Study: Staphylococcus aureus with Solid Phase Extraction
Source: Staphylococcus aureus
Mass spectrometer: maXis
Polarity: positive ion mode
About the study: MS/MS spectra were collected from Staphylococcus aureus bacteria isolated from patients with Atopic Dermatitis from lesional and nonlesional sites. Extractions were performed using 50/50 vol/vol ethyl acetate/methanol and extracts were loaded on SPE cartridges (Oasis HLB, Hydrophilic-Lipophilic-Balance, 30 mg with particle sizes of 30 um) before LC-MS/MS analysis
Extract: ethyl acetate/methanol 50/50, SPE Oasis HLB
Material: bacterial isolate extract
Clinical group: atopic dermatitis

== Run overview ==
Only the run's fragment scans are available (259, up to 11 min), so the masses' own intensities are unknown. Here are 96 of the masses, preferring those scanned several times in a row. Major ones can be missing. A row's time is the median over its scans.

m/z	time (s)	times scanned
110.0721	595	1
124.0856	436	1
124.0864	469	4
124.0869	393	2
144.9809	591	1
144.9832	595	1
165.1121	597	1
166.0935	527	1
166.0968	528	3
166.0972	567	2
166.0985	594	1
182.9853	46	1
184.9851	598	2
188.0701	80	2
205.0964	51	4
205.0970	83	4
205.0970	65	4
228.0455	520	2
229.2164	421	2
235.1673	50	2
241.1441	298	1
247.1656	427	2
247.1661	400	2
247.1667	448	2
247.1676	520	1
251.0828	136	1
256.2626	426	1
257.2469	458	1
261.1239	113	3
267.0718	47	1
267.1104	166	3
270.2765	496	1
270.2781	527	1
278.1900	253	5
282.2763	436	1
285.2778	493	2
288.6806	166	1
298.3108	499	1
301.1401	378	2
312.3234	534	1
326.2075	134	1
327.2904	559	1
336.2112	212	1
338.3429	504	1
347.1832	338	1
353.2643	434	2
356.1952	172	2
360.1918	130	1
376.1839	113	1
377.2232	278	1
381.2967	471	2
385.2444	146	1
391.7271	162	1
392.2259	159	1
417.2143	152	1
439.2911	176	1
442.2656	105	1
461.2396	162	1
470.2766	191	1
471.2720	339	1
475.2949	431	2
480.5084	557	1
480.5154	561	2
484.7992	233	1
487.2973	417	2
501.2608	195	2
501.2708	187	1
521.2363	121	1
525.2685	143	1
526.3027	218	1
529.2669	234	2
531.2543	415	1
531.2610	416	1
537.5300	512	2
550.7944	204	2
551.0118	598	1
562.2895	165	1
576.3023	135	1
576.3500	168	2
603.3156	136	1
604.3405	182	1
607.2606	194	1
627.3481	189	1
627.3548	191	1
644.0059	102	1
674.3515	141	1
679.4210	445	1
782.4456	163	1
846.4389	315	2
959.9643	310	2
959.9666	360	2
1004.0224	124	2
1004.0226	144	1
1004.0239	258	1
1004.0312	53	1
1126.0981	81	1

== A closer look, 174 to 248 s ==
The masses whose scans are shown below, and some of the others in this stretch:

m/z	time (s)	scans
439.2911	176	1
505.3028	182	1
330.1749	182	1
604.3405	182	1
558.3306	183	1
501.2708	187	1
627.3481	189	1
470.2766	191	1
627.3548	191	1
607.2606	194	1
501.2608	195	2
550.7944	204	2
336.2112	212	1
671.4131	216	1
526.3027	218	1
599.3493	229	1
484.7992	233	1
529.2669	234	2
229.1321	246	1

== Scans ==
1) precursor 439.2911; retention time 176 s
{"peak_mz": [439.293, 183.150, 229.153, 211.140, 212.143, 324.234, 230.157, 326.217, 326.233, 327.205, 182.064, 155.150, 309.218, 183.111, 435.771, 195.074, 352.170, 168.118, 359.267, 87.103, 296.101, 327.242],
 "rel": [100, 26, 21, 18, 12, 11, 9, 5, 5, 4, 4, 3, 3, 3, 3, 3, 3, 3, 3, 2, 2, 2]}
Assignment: C22H39N4O5+; most likely C22H38N4O5 as [M+H]+. No structure assigned. (p = 0.92). Likely class: Polypeptides. This scan alone may not settle the call.
Peak formulas, by exact mass:
  183.111 C9H15N2O2+
  183.150 C10H19N2O+
  195.074 C9H11N2O3+
  211.140 C6H19N4O4+
  212.143 C15H18N+
  229.153 C11H21N2O3+
  326.233 C18H32NO4+
  327.242 C21H31N2O+
  439.293 precursor

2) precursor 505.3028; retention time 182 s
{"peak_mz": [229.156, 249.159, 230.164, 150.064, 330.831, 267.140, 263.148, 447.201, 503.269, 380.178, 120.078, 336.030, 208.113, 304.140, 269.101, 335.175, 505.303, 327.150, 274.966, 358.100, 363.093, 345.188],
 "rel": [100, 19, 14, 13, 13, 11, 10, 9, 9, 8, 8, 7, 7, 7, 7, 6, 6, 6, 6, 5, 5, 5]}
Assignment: Tentatively CCC(C)C(NC(=O)C1CCCN1C(=O)C(NC(=O)C(N)Cc1ccc(O)cc1)C(C)CC)C(=O)O or a related isomer (C26H40N4O6, [M+H]+). This scan alone may not settle the call. (p = 0.52).
Peak formulas, by exact mass:
  150.064 C7H8N3O+
  208.113 C15H14N+
  230.164 C14H20N3+
  249.159 C14H21N2O2+
  380.178 C18H26N3O6+
  505.303 precursor
Candidates for C26H40N4O6 [M+H]+, with the chance of each:
  CCC(C)C(NC(=O)C1CCCN1C(=O)C(NC(=O)C(N)Cc1ccc(O)cc1)C(C)CC)C(=O)O 0.34
  CCC(C)C(NC(=O)C1CCCN1C(=O)C(CC(C)C)NC(=O)C(N)Cc1ccc(O)cc1)C(=O)O (in silico) 0.03
  other 0.63

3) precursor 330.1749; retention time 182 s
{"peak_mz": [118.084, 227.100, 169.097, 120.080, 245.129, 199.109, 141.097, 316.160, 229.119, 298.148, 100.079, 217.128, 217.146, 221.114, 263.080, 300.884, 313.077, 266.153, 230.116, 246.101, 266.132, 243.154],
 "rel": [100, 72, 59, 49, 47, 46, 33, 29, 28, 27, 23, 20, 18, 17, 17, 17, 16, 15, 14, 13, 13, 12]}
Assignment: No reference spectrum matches. No confident formula. Mass differences fit CH4O to 298.148. Small ions: 118.084 C5H12NO2+.

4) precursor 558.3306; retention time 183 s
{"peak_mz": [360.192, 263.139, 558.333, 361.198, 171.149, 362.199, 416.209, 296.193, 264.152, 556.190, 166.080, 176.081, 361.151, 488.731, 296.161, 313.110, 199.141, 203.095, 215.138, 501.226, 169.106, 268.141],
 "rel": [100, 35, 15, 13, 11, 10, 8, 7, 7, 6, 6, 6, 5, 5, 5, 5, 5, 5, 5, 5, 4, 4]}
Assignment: Likely CC(C)C(N)C(=O)NC(C(=O)N1CCCC1C(=O)N1CCCC1C(=O)NC(Cc1ccccc1)C(=O)O)C(C)C or a close isomer (C29H43N5O6, [M+H]+). (p = 0.72). Likely class: Polypeptides. This scan alone may not settle the call.
Peak formulas, by exact mass:
  166.080 C4H12N3O4+
  169.106 C7H13N4O+
  171.149 C9H19N2O+
  176.081 C9H10N3O+
  215.138 C10H19N2O3+
  263.139 C14H19N2O3+
  264.152 C10H22N3O5+
  313.110 C12H17N4O6+
  360.192 C19H26N3O4+
  361.151 C17H21N4O5+
  558.333 precursor

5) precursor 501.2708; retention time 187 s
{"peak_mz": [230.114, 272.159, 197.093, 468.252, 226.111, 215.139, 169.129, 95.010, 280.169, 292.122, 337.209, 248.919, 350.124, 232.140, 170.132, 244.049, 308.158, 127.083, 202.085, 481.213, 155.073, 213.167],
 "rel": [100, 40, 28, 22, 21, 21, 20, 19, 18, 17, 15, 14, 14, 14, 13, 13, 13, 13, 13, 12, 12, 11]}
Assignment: Best ion formula, uncertain: C27H33N8O2+. This scan alone may not settle the call. (p = 0.72).
Peak formulas, by exact mass:
  230.114 C10H12N7+
  272.159 C13H18N7+
  280.169 C19H22NO+
  308.158 C16H18N7+
Candidates for C27H32N8O2 [M+H]+, with the chance of each:
  CCc1nc(N)nc(N)c1-c1ccc(OCCCOc2ccc(-c3c(N)nc(N)nc3CC)cc2)cc1 0.24
  other 0.76

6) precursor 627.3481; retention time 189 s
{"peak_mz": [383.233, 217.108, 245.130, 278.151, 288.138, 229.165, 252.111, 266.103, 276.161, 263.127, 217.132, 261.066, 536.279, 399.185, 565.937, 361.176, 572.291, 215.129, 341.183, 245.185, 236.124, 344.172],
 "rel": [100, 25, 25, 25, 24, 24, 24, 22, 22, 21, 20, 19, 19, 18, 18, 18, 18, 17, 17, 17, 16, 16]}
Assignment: C32H47N6O7+; most likely C32H46N6O7 as [M+H]+. No structure assigned. (p = 0.70).
Peak formulas, by exact mass:
  217.132 C13H17N2O+
  229.165 C10H21N4O2+
  236.124 C8H18N3O5+
  245.185 C12H25N2O3+
  288.138 C20H18NO+
  399.185 C17H27N4O7+
Candidates for C32H46N6O7 [M+H]+, with the chance of each:
  Isoleucine, L-prolyl-phenylalanyl-prolylglycyl-prolyl-, CCC(C)C(NC(=O)C1CCCN1C(=O)CNC(=O)C1CCCN1C(=O)C(Cc1ccccc1)NC(=O)C1CCCN1)C(=O)O 0.38
  other 0.62

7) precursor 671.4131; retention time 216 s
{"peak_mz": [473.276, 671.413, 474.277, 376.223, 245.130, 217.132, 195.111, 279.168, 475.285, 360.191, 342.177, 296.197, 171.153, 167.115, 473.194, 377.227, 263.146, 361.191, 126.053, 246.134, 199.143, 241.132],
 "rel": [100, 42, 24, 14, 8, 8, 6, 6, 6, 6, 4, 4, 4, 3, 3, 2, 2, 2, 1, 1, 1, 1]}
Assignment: Tentatively CC(C)CC(NC(=O)C(Cc1ccccc1)NC(=O)C1CCCN1C(=O)C1CCCN1C(=O)C(NC(=O)C(N)C(C)C)C(C)C)C(=O)O or a related isomer (C35H54N6O7, [M+H]+). (p = 0.58). Likely class: Polypeptides.
Peak formulas, by exact mass:
  195.111 C10H15N2O2+
  217.132 C13H17N2O+
  473.276 C25H37N4O5+
  671.413 precursor

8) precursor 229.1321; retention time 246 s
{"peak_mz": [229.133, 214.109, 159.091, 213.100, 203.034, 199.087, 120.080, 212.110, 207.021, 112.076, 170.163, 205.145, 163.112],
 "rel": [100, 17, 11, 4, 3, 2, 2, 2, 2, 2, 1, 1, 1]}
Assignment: Best ion formula, uncertain: C14H17N2O+. (p = 0.73).
Peak formulas, by exact mass:
  112.076 C6H10NO+
  120.080 C8H10N+
  159.091 C10H11N2+ (loss of C4H6O)
  199.087 C12H11N2O+ (loss of C2H6)
  213.100 C13H13N2O+ (loss of CH4)
  229.133 precursor

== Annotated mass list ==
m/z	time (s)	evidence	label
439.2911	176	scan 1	probably C22H38N4O5 [M+H]+
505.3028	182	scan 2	tentatively CCC(C)C(NC(=O)C1CCCN1C(=O)C(NC(=O)C(N)Cc1ccc(O)cc1)C(C)CC)C(=O)O or an isomer, C26H40N4O6 [M+H]+
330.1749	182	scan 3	unknown
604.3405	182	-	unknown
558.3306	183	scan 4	likely CC(C)C(N)C(=O)NC(C(=O)N1CCCC1C(=O)N1CCCC1C(=O)NC(Cc1ccccc1)C(=O)O)C(C)C or an isomer, C29H43N5O6 [M+H]+
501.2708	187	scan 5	tentatively C27H33N8O2+
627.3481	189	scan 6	probably C32H46N6O7 [M+H]+
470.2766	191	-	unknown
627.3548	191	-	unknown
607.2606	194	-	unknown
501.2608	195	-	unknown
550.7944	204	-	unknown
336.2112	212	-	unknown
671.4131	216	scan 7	tentatively CC(C)CC(NC(=O)C(Cc1ccccc1)NC(=O)C1CCCN1C(=O)C1CCCN1C(=O)C(NC(=O)C(N)C(C)C)C(C)C)C(=O)O or an isomer, C35H54N6O7 [M+H]+
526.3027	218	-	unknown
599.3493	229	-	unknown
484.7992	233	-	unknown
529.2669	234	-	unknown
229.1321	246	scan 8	tentatively C14H17N2O+